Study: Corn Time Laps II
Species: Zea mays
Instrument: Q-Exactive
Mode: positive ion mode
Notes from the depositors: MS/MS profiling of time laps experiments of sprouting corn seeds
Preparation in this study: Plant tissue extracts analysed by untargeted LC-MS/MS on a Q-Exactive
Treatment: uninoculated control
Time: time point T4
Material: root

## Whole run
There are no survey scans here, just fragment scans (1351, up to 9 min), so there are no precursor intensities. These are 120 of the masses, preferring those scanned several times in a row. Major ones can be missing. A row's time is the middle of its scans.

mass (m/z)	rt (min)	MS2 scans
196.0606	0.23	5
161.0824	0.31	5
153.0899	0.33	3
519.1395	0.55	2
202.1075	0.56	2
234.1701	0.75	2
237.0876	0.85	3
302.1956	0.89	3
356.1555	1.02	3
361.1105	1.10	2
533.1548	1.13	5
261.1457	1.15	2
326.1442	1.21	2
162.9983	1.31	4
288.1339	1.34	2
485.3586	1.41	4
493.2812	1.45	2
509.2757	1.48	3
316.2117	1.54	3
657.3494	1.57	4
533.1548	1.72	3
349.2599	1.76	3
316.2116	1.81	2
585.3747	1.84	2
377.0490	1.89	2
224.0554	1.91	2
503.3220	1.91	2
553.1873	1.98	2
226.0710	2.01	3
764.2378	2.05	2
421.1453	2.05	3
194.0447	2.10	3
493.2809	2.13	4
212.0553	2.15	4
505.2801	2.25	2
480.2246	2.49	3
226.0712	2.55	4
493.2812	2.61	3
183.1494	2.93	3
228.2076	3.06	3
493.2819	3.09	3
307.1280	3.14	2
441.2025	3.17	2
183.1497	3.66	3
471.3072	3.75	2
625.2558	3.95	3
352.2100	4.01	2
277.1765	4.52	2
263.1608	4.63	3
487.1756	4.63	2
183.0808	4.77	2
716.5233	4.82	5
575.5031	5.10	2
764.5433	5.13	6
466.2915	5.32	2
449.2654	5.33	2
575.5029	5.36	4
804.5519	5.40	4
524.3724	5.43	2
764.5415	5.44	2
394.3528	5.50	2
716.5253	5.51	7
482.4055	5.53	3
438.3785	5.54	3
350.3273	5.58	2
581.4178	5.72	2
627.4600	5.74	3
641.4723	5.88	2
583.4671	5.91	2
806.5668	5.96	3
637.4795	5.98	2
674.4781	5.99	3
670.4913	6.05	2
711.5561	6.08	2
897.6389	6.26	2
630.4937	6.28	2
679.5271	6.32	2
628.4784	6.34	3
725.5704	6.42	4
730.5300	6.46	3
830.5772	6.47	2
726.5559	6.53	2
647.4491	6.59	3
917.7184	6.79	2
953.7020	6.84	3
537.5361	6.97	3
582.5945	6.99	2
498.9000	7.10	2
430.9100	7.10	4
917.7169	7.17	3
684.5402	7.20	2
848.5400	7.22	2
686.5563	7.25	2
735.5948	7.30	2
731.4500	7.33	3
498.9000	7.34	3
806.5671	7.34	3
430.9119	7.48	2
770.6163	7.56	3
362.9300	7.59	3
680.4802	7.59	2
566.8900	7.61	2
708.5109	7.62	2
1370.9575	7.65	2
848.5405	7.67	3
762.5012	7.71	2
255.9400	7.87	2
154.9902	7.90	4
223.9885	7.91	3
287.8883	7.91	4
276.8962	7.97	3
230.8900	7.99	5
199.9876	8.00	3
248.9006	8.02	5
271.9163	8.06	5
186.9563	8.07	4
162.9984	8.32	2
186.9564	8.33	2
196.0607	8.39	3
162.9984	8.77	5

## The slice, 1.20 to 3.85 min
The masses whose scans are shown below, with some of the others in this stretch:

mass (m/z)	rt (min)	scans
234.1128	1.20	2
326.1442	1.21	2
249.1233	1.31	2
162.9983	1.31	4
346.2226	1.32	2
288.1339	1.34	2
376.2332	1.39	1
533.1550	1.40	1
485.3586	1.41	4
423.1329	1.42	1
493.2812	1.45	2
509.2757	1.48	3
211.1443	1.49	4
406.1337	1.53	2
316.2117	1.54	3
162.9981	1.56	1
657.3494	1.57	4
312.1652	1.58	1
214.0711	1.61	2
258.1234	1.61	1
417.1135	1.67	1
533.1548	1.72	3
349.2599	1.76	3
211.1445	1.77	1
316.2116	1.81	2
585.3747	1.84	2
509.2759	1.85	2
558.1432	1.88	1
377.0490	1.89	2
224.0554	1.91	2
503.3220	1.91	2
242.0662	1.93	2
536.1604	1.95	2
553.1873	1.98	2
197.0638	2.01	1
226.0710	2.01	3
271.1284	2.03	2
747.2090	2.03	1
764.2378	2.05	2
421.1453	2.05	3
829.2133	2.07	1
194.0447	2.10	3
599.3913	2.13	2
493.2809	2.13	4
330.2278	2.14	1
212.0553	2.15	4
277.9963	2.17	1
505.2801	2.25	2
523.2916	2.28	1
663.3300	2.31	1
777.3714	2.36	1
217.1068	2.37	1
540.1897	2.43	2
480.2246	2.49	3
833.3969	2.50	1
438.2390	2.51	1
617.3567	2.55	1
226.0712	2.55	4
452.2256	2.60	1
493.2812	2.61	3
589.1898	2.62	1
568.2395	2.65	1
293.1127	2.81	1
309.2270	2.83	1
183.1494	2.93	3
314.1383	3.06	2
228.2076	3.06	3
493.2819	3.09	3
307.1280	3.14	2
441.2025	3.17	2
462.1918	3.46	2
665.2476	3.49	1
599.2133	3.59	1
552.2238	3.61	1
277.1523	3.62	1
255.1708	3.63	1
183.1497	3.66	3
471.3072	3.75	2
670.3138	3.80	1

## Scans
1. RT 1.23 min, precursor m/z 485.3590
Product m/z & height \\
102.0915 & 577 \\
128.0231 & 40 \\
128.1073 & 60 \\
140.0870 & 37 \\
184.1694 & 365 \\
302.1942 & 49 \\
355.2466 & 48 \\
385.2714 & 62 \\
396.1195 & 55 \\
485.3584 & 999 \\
Ion C26H49N2O6+, likely [M+H]+ of C26H48N2O6; structure open.
Chance of each structure for C26H48N2O6 [M+H]+: CC1(C)CC(OC(=O)CCC(=O)OC2CC(C)(C)N(CCO)C(C)(C)C2)CC(C)(C)N1CCO 49% | CCON1C(C)(C)CC(OC(=O)CCC(=O)OC2CC(C)(C)N(OCC)C(C)(C)C2)CC1(C)C 5% | none of these 46%
Assigned peaks: 485.3584 = C26H49N2O6+ precursor | 385.2714 = C20H37N2O5+ (C6H12O lost) | 355.2466 = C20H35O5+ (C6H14N2O lost) | 184.1694 = C11H22NO+ | 128.1073 = C7H14NO+ | 102.0915 = C5H12NO+

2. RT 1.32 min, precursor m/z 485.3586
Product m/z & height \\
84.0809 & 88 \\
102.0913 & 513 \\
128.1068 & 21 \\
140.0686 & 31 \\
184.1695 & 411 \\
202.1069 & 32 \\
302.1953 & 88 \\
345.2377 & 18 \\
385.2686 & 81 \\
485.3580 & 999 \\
Ion C26H49N2O6+, likely [M+H]+ of C26H48N2O6; structure open. Class: Piperidines.
Chance of each structure for C26H48N2O6 [M+H]+: CC1(C)CC(OC(=O)CCC(=O)OC2CC(C)(C)N(CCO)C(C)(C)C2)CC(C)(C)N1CCO 49% | CCON1C(C)(C)CC(OC(=O)CCC(=O)OC2CC(C)(C)N(OCC)C(C)(C)C2)CC1(C)C 5% | none of these 46%
Assigned peaks: 485.3580 = C26H49N2O6+ precursor | 385.2686 = C20H37N2O5+ (C6H12O lost) | 302.1953 = C15H28NO5+ (C11H21NO lost) | 202.1069 = C9H16NO4+ | 184.1695 = C11H22NO+ | 128.1068 = C7H14NO+ | 102.0913 = C5H12NO+ | 84.0809 = C5H10N+

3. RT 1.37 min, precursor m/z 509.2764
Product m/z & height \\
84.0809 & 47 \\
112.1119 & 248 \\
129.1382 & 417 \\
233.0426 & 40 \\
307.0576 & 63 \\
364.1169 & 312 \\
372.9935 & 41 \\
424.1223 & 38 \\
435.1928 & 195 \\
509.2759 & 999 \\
Ion C28H37N4O5+, likely [M+H]+ of C28H36N4O5; structure open.
Assigned peaks: 509.2759 = C28H37N4O5+ precursor | 435.1928 = C25H27N2O5+ (C3H10N2 lost) | 364.1169 = C21H18NO5+ (C7H19N3 lost) | 307.0576 = C16H9N3O4+• | 129.1382 = C7H17N2+ | 112.1119 = C7H14N+ | 84.0809 = C5H10N+

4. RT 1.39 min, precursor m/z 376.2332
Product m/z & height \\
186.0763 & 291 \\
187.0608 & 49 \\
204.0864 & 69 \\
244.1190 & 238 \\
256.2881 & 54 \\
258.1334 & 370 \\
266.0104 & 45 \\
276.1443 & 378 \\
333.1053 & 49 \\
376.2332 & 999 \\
Tentative formulas, best first: C18H34NO7+, score 0.85. If C18H34NO7+: peaks explained: 276.1443 C12H22NO6+, 258.1334 C12H20NO5+, 244.1190 C11H18NO5+, 204.0864 C8H14NO5+, 187.0608 C8H11O5+, 186.0763 C8H12NO4+.

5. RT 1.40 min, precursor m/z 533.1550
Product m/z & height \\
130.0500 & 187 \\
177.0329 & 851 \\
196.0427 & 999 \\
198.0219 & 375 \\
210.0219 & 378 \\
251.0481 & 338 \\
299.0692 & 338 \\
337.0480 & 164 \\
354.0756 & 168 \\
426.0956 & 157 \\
Ion C20H29N4O11S+, likely [M+H]+ of C20H28N4O11S; structure open.
Assigned peaks: 426.0956 = C17H20N3O8S+ (C3H9NO3 lost) | 354.0756 = C14H16N3O6S+ (C6H13NO5 lost) | 337.0480 = C14H13N2O6S+ (C6H16N2O5 lost) | 299.0692 = C12H15N2O5S+ | 210.0219 = C9H8NO3S+ | 198.0219 = C8H8NO3S+ | 196.0427 = C9H10NO2S+ | 130.0500 = C5H8NO3+

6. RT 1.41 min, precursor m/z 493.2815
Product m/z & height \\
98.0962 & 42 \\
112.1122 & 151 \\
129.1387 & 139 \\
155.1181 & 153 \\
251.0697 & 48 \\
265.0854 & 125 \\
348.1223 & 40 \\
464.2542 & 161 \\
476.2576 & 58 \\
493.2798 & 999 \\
Tentatively O=C1C2c3cc(ccc3OC2c2ccc(O)cc2)C2CC(O)=NCCCN1CCCCNCCCN2 or a related isomer (C28H36N4O4, [M+H]+).
Chance of each structure for C28H36N4O4 [M+H]+: O=C1C2c3cc(ccc3OC2c2ccc(O)cc2)C2CC(O)=NCCCN1CCCCNCCCN2 42% | O=C1CC2NCCCNCCCCN(CCCN1)C(=O)C1c3c(cccc32)OC1c1ccc(O)cc1 13% | O=C1CC2NCCCNCCCCN(CCCN1)C(=O)C=Cc1ccc(O)c(c1)Oc1ccc2cc1 6% | none of these 39%
Assigned peaks: 493.2798 = C28H37N4O4+ precursor | 464.2542 = C27H34N3O4+ (CH3N lost) | 348.1223 = C21H18NO4+ (C7H19N3 lost) | 265.0854 = C17H13O3+ | 251.0697 = C16H11O3+ | 155.1181 = C8H15N2O+ | 129.1387 = C7H17N2+ | 112.1122 = C7H14N+ | 98.0962 = C6H12N+

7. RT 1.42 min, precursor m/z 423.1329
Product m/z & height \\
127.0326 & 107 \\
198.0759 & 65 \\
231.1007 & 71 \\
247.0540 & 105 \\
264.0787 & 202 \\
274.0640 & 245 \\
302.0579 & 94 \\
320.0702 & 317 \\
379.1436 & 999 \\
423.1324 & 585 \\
Neutral losses: CO2 to 379.1436. Tentative formulas, best first: C18H23N4O6S+, score 0.23.

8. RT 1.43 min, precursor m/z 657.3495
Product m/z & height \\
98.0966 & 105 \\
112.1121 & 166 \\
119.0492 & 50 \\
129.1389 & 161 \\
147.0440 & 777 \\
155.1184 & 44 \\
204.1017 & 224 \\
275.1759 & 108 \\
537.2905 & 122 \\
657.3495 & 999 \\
Ion formula probably C34H49N4O9+.
Chance of each structure for C34H48N4O9 [M+H]+: O=C1CC(c2ccc(O)cc2)NCCCNCCCCN(C(=O)C=Cc2ccc(OC3OC(CO)C(O)C(O)C3O)cc2)CCCN1 (in silico) 11% | O=C1CC(c2ccc(OC3OC(CO)C(O)C(O)C3O)cc2)NCCCNCCCCN(C(=O)C=Cc2ccc(O)cc2)CCCN1 (in silico) 3% | none of these 86%
Assigned peaks: 657.3495 = C34H49N4O9+ precursor | 537.2905 = C26H41N4O8+ (C8H8O lost) | 275.1759 = C16H23N2O2+ | 204.1017 = C12H14NO2+ | 155.1184 = C8H15N2O+ | 147.0440 = C9H7O2+ | 129.1389 = C7H17N2+ | 119.0492 = C8H7O+ | 112.1121 = C7H14N+ | 98.0966 = C6H12N+

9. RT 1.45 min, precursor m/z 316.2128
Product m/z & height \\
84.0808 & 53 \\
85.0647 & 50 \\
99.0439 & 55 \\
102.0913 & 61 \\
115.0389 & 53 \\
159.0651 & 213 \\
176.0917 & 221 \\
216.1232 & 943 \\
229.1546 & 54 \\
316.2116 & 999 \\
[M+H]+ of C16H29NO5; best candidate, uncertain: COC(=O)CCC(=O)OCCN1C(C)(C)CC(O)CC1(C)C.
Chance of each structure for C16H29NO5 [M+H]+: COC(=O)CCC(=O)OCCN1C(C)(C)CC(O)CC1(C)C 66% | C=C(CC(=O)OC)OOCCN1C(C)(C)CC(O)CC1(C)C 6% | COC(=O)CCC(=O)OCCN1C(C)(C)CCC(O)C1(C)C 3% | none of these 25%
Assigned peaks: 316.2116 = C16H30NO5+ precursor | 216.1232 = C10H18NO4+ (C6H12O lost) | 176.0917 = C7H14NO4+ (C9H16O lost) | 159.0651 = C7H11O4+ (C9H19NO lost) | 115.0389 = C5H7O3+ | 102.0913 = C5H12NO+ | 99.0439 = C5H7O2+ | 85.0647 = C5H9O+ | 84.0808 = C5H10N+

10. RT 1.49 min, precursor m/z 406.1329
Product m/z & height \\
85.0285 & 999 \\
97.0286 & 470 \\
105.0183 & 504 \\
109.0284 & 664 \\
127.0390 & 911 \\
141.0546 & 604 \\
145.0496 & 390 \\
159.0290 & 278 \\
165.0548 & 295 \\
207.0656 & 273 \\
Ion C16H24NO11+, likely [M+NH4]+ of C16H20O11; structure open. A better scan would help confirm this.
Chance of each structure for C16H20O11 [M+NH4]+: COc1cc(OC2OC(COC(=O)CC(=O)O)C(O)C(O)C2O)ccc1O (in silico) 10% | none of these 90%
Assigned peaks: 207.0656 = C11H11O4+ (C5H13NO7 lost) | 165.0548 = C9H9O3+ | 159.0290 = C6H7O5+ | 145.0496 = C6H9O4+ | 141.0546 = C7H9O3+ | 127.0390 = C6H7O3+ | 109.0284 = C6H5O2+ | 105.0183 = C3H5O4+ | 97.0286 = C5H5O2+ | 85.0285 = C4H5O2+

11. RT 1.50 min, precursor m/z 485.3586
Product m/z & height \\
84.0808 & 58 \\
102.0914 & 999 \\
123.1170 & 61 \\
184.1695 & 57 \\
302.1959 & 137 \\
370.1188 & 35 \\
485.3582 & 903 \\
Likely CC1(C)CC(OC(=O)CCC(=O)OC2CC(C)(C)N(CCO)C(C)(C)C2)CC(C)(C)N1CCO (C26H48N2O6, [M+H]+).
Chance of each structure for C26H48N2O6 [M+H]+: CC1(C)CC(OC(=O)CCC(=O)OC2CC(C)(C)N(CCO)C(C)(C)C2)CC(C)(C)N1CCO 72% | CCON1C(C)(C)CC(OC(=O)CCC(=O)OC2CC(C)(C)N(OCC)C(C)(C)C2)CC1(C)C 4% | none of these 24%
Assigned peaks: 485.3582 = C26H49N2O6+ precursor | 302.1959 = C15H28NO5+ (piece *OC(=O)CCC(=O)OC1CC(C)(C)N(CCO)C(C)(C)C1) | 184.1695 = C11H22NO+ (piece *C1CC(C)(C)N(CCO)C(C)(C)C1) | 123.1170 = C9H15+ | 102.0914 = C5H12NO+ | 84.0808 = C5H10N+ tetrahydropyridinium (piperidine type)

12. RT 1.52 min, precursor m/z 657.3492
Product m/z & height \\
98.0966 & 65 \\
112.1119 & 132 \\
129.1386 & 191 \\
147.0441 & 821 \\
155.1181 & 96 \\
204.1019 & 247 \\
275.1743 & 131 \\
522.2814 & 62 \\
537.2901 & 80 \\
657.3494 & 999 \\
Ion formula probably C34H49N4O9+.
Chance of each structure for C34H48N4O9 [M+H]+: O=C1CC(c2ccc(O)cc2)NCCCNCCCCN(C(=O)C=Cc2ccc(OC3OC(CO)C(O)C(O)C3O)cc2)CCCN1 (in silico) 11% | O=C1CC(c2ccc(OC3OC(CO)C(O)C(O)C3O)cc2)NCCCNCCCCN(C(=O)C=Cc2ccc(O)cc2)CCCN1 (in silico) 3% | none of these 86%
Assigned peaks: 657.3494 = C34H49N4O9+ precursor | 537.2901 = C26H41N4O8+ (C8H8O lost) | 522.2814 = C26H40N3O8+ (C8H9NO lost) | 275.1743 = C16H23N2O2+ | 204.1019 = C12H14NO2+ | 155.1181 = C8H15N2O+ | 147.0441 = C9H7O2+ | 129.1386 = C7H17N2+ | 112.1119 = C7H14N+ | 98.0966 = C6H12N+

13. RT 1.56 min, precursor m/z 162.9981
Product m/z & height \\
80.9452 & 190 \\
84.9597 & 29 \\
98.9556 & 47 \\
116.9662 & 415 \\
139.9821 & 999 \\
Reads as inorganic or metal-containing ion.

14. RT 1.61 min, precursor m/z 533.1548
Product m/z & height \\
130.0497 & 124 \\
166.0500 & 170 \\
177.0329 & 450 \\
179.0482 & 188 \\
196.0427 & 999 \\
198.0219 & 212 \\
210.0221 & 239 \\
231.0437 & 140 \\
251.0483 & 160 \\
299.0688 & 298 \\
Ion C20H29N4O11S+, likely [M+H]+ of C20H28N4O11S; structure open.
Assigned peaks: 299.0688 = C12H15N2O5S+ | 210.0221 = C9H8NO3S+ | 198.0219 = C8H8NO3S+ | 196.0427 = C9H10NO2S+ | 166.0500 = C8H8NO3+ | 130.0497 = C5H8NO3+

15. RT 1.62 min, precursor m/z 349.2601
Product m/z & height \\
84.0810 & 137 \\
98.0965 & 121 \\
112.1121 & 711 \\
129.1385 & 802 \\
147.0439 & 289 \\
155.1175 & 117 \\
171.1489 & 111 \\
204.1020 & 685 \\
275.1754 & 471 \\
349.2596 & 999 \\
Ion formula probably C19H33N4O2+.
Chance of each structure for C19H32N4O2 [M+H]+: 8-(4-hydroxyphenyl)-1,5,9,13-tetrazacycloheptadecan-6-one, OC1=NCCCNCCCCNCCCNC(c2ccc(O)cc2)C1 (in silico) 9% | 8-(3-hydroxyphenyl)-1,5,9,13-tetrazacycloheptadecan-6-one, O=C1CC(c2cccc(O)c2)NCCCNCCCCNCCCN1 4% | NCCCNCCCCNCCCNC(=O)C=Cc1ccc(O)cc1 (in silico) 3% | none of these 84%
Assigned peaks: 349.2596 = C19H33N4O2+ precursor | 275.1754 = C16H23N2O2+ (C3H10N2 lost) | 204.1020 = C12H14NO2+ (C7H19N3 lost) | 171.1489 = C9H19N2O+ (C10H14N2O lost) | 155.1175 = C8H15N2O+ (C11H18N2O lost) | 147.0439 = C9H7O2+ | 129.1385 = C7H17N2+ | 112.1121 = C7H14N+ | 98.0965 = C6H12N+ | 84.0810 = C5H10N+

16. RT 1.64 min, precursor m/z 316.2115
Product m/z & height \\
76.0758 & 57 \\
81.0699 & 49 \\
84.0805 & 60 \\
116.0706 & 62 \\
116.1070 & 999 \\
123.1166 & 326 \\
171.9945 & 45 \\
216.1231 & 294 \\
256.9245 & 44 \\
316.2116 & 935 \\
[M+H]+ of C16H29NO5; best candidate, uncertain: COC(=O)CCC(=O)OCCN1C(C)(C)CC(O)CC1(C)C.
Chance of each structure for C16H29NO5 [M+H]+: COC(=O)CCC(=O)OCCN1C(C)(C)CC(O)CC1(C)C 60% | C=C(CC(=O)OC)OOCCN1C(C)(C)CC(O)CC1(C)C 7% | COC(=O)CCC(=O)OCCN1C(C)(C)CCC(O)C1(C)C 3% | none of these 30%
Assigned peaks: 316.2116 = C16H30NO5+ precursor | 216.1231 = C10H18NO4+ (C6H12O lost) | 123.1166 = C9H15+ (C7H15NO5 lost) | 116.1070 = C6H14NO+ | 116.0706 = C5H10NO2+ | 84.0805 = C5H10N+ | 81.0699 = C6H9+ | 76.0758 = C3H10NO+

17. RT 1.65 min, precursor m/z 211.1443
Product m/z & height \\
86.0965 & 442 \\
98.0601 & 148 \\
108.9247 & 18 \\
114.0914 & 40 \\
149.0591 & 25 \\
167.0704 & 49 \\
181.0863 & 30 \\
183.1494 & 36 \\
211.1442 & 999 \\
Tentatively Cyclo(proline-leucine), CC(C)CC1NC(=O)C2CCCN2C1=O or a related isomer (C11H18N2O2, [M+H]+).
Chance of each structure for C11H18N2O2 [M+H]+: Cyclo(proline-leucine), CC(C)CC1NC(=O)C2CCCN2C1=O 37% | none of these 63%
Assigned peaks: 211.1442 = C11H19N2O2+ precursor | 183.1494 = C10H19N2O+ (CO lost) | 114.0914 = C6H12NO+ (C5H7NO lost) | 98.0601 = C5H8NO+ (C6H11NO lost) | 86.0965 = C5H12N+ (C6H7NO2 lost)

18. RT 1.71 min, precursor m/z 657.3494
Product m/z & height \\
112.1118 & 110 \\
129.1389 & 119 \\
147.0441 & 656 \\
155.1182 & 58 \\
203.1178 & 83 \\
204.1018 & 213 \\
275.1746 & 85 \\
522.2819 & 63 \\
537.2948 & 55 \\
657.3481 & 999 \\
Ion formula probably C34H49N4O9+.
Chance of each structure for C34H48N4O9 [M+H]+: O=C1CC(c2ccc(O)cc2)NCCCNCCCCN(C(=O)C=Cc2ccc(OC3OC(CO)C(O)C(O)C3O)cc2)CCCN1 (in silico) 11% | O=C1CC(c2ccc(OC3OC(CO)C(O)C(O)C3O)cc2)NCCCNCCCCN(C(=O)C=Cc2ccc(O)cc2)CCCN1 (in silico) 3% | none of these 86%
Assigned peaks: 657.3481 = C34H49N4O9+ precursor | 522.2819 = C26H40N3O8+ (C8H9NO lost) | 275.1746 = C16H23N2O2+ | 204.1018 = C12H14NO2+ | 203.1178 = C12H15N2O+ | 155.1182 = C8H15N2O+ | 147.0441 = C9H7O2+ | 129.1389 = C7H17N2+ | 112.1118 = C7H14N+

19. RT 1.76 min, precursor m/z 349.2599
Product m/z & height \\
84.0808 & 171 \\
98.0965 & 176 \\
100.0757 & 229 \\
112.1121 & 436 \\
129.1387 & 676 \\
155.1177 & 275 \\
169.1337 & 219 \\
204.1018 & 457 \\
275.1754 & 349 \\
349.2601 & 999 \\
Ion formula probably C19H33N4O2+.
Chance of each structure for C19H32N4O2 [M+H]+: 8-(4-hydroxyphenyl)-1,5,9,13-tetrazacycloheptadecan-6-one, OC1=NCCCNCCCCNCCCNC(c2ccc(O)cc2)C1 (in silico) 9% | 8-(3-hydroxyphenyl)-1,5,9,13-tetrazacycloheptadecan-6-one, O=C1CC(c2cccc(O)c2)NCCCNCCCCNCCCN1 4% | NCCCNCCCCNCCCNC(=O)C=Cc1ccc(O)cc1 (in silico) 3% | none of these 84%
Assigned peaks: 349.2601 = C19H33N4O2+ precursor | 275.1754 = C16H23N2O2+ (C3H10N2 lost) | 204.1018 = C12H14NO2+ (C7H19N3 lost) | 169.1337 = C9H17N2O+ (C10H16N2O lost) | 155.1177 = C8H15N2O+ (C11H18N2O lost) | 129.1387 = C7H17N2+ | 112.1121 = C7H14N+ | 100.0757 = C5H10NO+ | 98.0965 = C6H12N+ | 84.0808 = C5H10N+

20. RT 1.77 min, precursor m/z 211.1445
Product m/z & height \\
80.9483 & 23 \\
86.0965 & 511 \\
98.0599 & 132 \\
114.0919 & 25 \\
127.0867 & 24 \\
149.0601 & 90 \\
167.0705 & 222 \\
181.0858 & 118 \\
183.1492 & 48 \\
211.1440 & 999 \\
Tentatively Cyclo(proline-leucine), CC(C)CC1NC(=O)C2CCCN2C1=O or a related isomer (C11H18N2O2, [M+H]+).
Chance of each structure for C11H18N2O2 [M+H]+: Cyclo(proline-leucine), CC(C)CC1NC(=O)C2CCCN2C1=O 37% | none of these 63%
Assigned peaks: 211.1440 = C11H19N2O2+ precursor | 183.1492 = C10H19N2O+ (CO lost) | 127.0867 = C6H11N2O+ (C5H8O lost) | 114.0919 = C6H12NO+ (C5H7NO lost) | 98.0599 = C5H8NO+ (C6H11NO lost) | 86.0965 = C5H12N+ (C6H7NO2 lost)

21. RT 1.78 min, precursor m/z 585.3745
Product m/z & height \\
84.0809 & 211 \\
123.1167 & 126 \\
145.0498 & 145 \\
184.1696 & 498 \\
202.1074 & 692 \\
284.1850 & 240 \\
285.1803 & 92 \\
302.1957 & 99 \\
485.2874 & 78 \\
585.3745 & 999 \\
Ion C30H53N2O9+, likely [M+H]+ of C30H52N2O9; structure open. A better scan would help confirm this.
Chance of each structure for C30H52N2O9 [M+H]+: CC1(C)CC(O)CC(C)(C)N1CCOC(=O)CCC(=O)OC1CC(C)(C)N(CCOC(=O)CCC(=O)O)C(C)(C)C1 (in silico) 12% | none of these 88%
Assigned peaks: 585.3745 = C30H53N2O9+ precursor | 302.1957 = C15H28NO5+ | 285.1803 = C14H25N2O4+ | 284.1850 = C15H26NO4+ | 202.1074 = C9H16NO4+ | 184.1696 = C11H22NO+ | 145.0498 = C6H9O4+ | 123.1167 = C9H15+ | 84.0809 = C5H10N+

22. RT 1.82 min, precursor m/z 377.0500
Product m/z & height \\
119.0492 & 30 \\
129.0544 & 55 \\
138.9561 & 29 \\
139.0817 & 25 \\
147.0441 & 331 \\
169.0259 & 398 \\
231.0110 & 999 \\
[M+Na]+ of C15H14O10; best candidate, uncertain: O=C(O)CC(O)(C(=O)O)C(OC(=O)C=Cc1ccc(O)cc1)C(=O)O.
Chance of each structure for C15H14O10 [M+Na]+: O=C(O)CC(O)(C(=O)O)C(OC(=O)C=Cc1ccc(O)cc1)C(=O)O 60% | none of these 40%
Assigned peaks: 231.0110 = C6H8NaO8+ (C9H6O2 lost) | 169.0259 = C9H6NaO2+ | 147.0441 = C9H7O2+ | 129.0544 = C6H9O3+

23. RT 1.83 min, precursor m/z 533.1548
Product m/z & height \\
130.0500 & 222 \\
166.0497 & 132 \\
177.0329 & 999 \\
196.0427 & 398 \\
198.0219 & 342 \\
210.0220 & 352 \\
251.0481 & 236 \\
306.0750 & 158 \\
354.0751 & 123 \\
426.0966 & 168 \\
Ion C20H29N4O11S+, likely [M+H]+ of C20H28N4O11S; structure open. Class: Carboxylic acids and derivatives.
Assigned peaks: 426.0966 = C17H20N3O8S+ (C3H9NO3 lost) | 354.0751 = C14H16N3O6S+ (C6H13NO5 lost) | 210.0220 = C9H8NO3S+ | 198.0219 = C8H8NO3S+ | 196.0427 = C9H10NO2S+ | 166.0497 = C8H8NO3+ | 130.0500 = C5H8NO3+

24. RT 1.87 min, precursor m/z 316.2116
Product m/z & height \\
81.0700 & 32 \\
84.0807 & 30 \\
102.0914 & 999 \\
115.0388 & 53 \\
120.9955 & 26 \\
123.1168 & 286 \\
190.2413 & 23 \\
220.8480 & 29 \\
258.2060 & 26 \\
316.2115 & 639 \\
Ion C16H30NO5+, likely [M+H]+ of C16H29NO5; structure open. Class: Fatty Acyls.
Chance of each structure for C16H29NO5 [M+H]+: COC(=O)CCC(=O)OCCN1C(C)(C)CC(O)CC1(C)C 11% | CC1(C)CC(OC(=O)CCCC(=O)O)CC(C)(C)N1CCO (in silico) 3% | COC(=O)CCC(=O)OC1CC(C)(C)N(CCO)C(C)(C)C1 (in silico) 3% | none of these 83%
Assigned peaks: 316.2115 = C16H30NO5+ precursor | 123.1168 = C9H15+ (C7H15NO5 lost) | 115.0388 = C5H7O3+ | 102.0914 = C5H12NO+

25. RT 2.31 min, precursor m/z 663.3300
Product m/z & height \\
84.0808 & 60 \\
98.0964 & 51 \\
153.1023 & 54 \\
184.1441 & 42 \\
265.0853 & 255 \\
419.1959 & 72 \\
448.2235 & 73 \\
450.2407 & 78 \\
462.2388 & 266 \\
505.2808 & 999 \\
By mass alone: 153.1023 C8H13N2O+, 98.0964 C6H12N+, 84.0808 C5H10N+.

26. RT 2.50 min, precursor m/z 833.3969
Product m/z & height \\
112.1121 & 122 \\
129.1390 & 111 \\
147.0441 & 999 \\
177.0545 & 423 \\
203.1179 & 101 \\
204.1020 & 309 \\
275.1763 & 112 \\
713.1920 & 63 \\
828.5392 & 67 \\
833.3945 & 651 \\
By mass alone: 129.1390 C7H17N2+, 112.1121 C7H14N+.

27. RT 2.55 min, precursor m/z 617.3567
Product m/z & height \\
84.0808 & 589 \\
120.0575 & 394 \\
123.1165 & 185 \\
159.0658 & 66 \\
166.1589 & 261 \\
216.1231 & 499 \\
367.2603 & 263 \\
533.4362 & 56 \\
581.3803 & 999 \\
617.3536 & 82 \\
Ion formula probably C32H49N4O8+. This ion alone may not settle the call.
Assigned peaks: 617.3536 = C32H49N4O8+ precursor | 367.2603 = C20H35N2O4+ | 216.1231 = C10H18NO4+ | 166.1589 = C11H20N+ | 123.1165 = C9H15+ | 120.0575 = C8H8O+• | 84.0808 = C5H10N+

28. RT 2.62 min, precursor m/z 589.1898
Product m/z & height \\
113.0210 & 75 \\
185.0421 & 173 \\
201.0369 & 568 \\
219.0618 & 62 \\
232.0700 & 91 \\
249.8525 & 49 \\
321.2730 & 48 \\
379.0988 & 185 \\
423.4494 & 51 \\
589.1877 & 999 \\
Ion C27H34NaO13+, likely [M+Na]+ of C27H34O13; structure open.
Assigned peaks: 589.1877 = C27H34NaO13+ precursor | 379.0988 = C16H20NaO9+ | 232.0700 = C11H13NaO4+• | 219.0618 = C10H12NaO4+ | 201.0369 = C6H10NaO6+ | 185.0421 = C6H10NaO5+ | 113.0210 = C3H6NaO3+

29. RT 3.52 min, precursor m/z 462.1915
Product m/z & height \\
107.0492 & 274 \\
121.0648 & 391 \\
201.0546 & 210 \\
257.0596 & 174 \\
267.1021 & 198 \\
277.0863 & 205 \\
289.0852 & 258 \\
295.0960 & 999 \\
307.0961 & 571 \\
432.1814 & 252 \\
Ion C27H28NO6+, likely [M+H]+ of C27H27NO6; structure open.
Chance of each structure for C27H27NO6 [M+H]+: COc1cc(C=CC(=O)NCCc2ccc(O)cc2)cc2c1OC(c1ccc(O)cc1)C2CO (in silico) 15% | none of these 85%
Assigned peaks: 432.1814 = C26H26NO5+ (CH2O lost) | 307.0961 = C19H15O4+ (C8H13NO2 lost) | 295.0960 = C18H15O4+ (C9H13NO2 lost) | 289.0852 = C19H13O3+ (C8H15NO3 lost) | 277.0863 = C18H13O3+ (C9H15NO3 lost) | 267.1021 = C17H15O3+ (C10H13NO3 lost) | 201.0546 = C12H9O3+ | 121.0648 = C8H9O+ | 107.0492 = C7H7O+

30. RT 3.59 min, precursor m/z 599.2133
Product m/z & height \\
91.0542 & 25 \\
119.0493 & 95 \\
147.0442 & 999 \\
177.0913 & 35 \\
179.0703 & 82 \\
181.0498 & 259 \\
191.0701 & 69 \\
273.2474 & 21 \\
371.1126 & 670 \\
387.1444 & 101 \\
Ion C31H35O12+, likely [M+H]+ of C31H34O12; structure open. This ion alone may not settle the call.
Assigned peaks: 387.1444 = C21H23O7+ | 371.1126 = C20H19O7+ | 191.0701 = C11H11O3+ | 181.0498 = C9H9O4+ | 179.0703 = C10H11O3+ | 147.0442 = C9H7O2+ | 119.0493 = C8H7O+

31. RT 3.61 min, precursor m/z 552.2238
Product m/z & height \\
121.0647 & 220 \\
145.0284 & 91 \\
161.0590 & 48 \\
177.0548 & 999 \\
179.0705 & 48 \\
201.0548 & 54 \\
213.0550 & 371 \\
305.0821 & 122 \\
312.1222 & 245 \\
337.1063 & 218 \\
Ion formula probably C30H34NO9+. This ion alone may not settle the call.
Assigned peaks: 337.1063 = C20H17O5+ | 312.1222 = C18H18NO4+ | 305.0821 = C19H13O4+ | 213.0550 = C13H9O3+ | 201.0548 = C12H9O3+ | 179.0705 = C10H11O3+ | 177.0548 = C10H9O3+ | 161.0590 = C10H9O2+ | 145.0284 = C9H5O2+ | 121.0647 = C8H9O+

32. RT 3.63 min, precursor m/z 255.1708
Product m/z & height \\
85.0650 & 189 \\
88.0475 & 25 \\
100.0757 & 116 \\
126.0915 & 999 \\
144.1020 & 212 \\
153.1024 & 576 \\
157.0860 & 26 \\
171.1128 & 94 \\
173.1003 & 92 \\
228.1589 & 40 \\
Tentative formulas, best first: C13H23N2O3+, score 0.86. The first would be C13H22N2O3 as [M+H]+. If C13H23N2O3+: assigned product ions: 228.1589 C12H22NO3+, 171.1128 C8H15N2O2+, 153.1024 C8H13N2O+, 144.1020 C7H14NO2+, 126.0915 C7H12NO+, 100.0757 C5H10NO+, 85.0650 C5H9O+.

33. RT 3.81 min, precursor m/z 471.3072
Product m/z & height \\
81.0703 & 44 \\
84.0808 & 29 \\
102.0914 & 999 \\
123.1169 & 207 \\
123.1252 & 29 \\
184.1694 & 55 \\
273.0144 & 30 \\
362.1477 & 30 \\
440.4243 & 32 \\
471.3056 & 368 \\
Ion C24H43N2O7+, likely [M+H]+ of C24H42N2O7; structure open.
Assigned peaks: 471.3056 = C24H43N2O7+ precursor | 184.1694 = C11H22NO+ | 123.1169 = C9H15+ | 102.0914 = C5H12NO+ | 81.0703 = C6H9+

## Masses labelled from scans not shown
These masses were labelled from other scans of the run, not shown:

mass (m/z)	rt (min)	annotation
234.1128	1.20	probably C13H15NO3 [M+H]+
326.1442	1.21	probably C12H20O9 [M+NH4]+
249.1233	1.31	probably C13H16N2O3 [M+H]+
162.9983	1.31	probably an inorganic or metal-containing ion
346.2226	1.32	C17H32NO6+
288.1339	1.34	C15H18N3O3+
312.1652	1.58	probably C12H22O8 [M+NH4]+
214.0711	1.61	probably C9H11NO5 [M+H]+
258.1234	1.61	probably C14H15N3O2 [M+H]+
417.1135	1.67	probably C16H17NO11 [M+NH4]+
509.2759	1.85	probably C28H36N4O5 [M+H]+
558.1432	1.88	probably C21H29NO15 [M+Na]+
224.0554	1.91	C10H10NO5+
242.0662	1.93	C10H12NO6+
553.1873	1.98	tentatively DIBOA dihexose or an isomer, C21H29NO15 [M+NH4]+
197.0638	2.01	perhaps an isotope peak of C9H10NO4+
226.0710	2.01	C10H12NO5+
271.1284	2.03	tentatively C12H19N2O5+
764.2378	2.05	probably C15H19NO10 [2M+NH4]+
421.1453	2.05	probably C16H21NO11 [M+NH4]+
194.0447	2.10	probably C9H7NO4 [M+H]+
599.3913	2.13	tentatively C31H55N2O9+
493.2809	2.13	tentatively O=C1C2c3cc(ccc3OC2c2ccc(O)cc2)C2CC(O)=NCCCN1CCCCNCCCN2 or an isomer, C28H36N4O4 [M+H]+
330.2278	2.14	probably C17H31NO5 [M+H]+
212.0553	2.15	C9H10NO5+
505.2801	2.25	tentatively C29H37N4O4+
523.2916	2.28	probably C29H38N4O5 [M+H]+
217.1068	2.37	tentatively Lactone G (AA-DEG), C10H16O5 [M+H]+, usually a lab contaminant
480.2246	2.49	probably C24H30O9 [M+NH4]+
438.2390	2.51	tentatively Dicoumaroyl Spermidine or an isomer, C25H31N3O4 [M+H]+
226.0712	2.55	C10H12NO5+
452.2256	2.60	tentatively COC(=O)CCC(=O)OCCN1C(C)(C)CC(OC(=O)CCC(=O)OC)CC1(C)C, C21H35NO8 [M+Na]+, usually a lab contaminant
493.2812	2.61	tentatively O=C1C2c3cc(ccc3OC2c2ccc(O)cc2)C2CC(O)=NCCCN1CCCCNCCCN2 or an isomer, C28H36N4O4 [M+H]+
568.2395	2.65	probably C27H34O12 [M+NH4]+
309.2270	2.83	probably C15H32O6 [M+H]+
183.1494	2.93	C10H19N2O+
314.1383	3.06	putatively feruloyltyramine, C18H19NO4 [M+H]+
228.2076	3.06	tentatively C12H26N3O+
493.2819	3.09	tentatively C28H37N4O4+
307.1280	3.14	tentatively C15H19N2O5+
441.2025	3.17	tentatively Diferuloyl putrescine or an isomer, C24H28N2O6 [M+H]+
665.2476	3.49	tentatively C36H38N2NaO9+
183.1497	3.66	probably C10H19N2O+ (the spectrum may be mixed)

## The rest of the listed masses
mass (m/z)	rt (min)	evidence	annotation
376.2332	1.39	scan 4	no label
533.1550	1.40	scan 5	probably C20H28N4O11S [M+H]+
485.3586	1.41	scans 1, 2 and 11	likely CC1(C)CC(OC(=O)CCC(=O)OC2CC(C)(C)N(CCO)C(C)(C)C2)CC(C)(C)N1CCO, C26H48N2O6 [M+H]+, usually a lab contaminant
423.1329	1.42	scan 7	no label
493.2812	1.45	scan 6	tentatively O=C1C2c3cc(ccc3OC2c2ccc(O)cc2)C2CC(O)=NCCCN1CCCCNCCCN2 or an isomer, C28H36N4O4 [M+H]+
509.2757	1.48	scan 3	probably C28H36N4O5 [M+H]+
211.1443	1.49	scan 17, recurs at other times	tentatively Cyclo(proline-leucine) or an isomer, C11H18N2O2 [M+H]+ (perhaps background, or a peak's tail)
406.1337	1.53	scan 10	probably C16H20O11 [M+NH4]+
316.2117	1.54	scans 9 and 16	tentatively COC(=O)CCC(=O)OCCN1C(C)(C)CC(O)CC1(C)C, C16H29NO5 [M+H]+, usually a lab contaminant
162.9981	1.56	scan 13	probably an inorganic or metal-containing ion
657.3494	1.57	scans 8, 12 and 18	tentatively C34H49N4O9+
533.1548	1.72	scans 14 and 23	probably C20H28N4O11S [M+H]+
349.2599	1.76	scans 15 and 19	tentatively C19H33N4O2+
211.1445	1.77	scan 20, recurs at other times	tentatively Cyclo(proline-leucine) or an isomer, C11H18N2O2 [M+H]+ (perhaps background, or a peak's tail)
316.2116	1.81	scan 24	probably C16H29NO5 [M+H]+
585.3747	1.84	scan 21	probably C30H52N2O9 [M+H]+
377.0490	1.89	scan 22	tentatively O=C(O)CC(O)(C(=O)O)C(OC(=O)C=Cc1ccc(O)cc1)C(=O)O, C15H14O10 [M+Na]+
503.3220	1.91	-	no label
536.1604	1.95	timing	probably [M+H]+ of the molecule that gives 553.1873 (tentatively DIBOA dihexose or an isomer)
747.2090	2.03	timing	probably [2M+H]+ of the molecule that gives 764.2378 (C15H19NO10)
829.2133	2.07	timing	probably [2M+Na]+ of the molecule that gives 421.1453 (C16H21NO11)
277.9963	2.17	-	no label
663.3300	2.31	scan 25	no label
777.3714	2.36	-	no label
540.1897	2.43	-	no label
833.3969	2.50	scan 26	no label
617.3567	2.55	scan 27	tentatively C32H49N4O8+
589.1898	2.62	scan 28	probably C27H34O13 [M+Na]+
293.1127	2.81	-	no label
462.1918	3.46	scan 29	probably C27H27NO6 [M+H]+
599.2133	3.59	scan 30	probably C31H34O12 [M+H]+
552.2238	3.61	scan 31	tentatively C30H34NO9+
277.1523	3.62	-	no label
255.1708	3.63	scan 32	no label
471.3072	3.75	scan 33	probably C24H42N2O7 [M+H]+
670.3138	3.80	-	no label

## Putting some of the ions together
- At 1.98 min, 2 masses probably come from one molecule, tentatively DIBOA dihexose or an isomer (C21H29NO15): 553.1873 [M+NH4]+ and 536.1604 [M+H]+.
- At 2.05 min, 2 masses probably come from one molecule, C15H19NO10: 764.2378 [2M+NH4]+ and 747.2090 [2M+H]+.
- At 2.05 min, 2 masses probably come from one molecule, C16H21NO11: 421.1453 [M+NH4]+ and 829.2133 [2M+Na]+.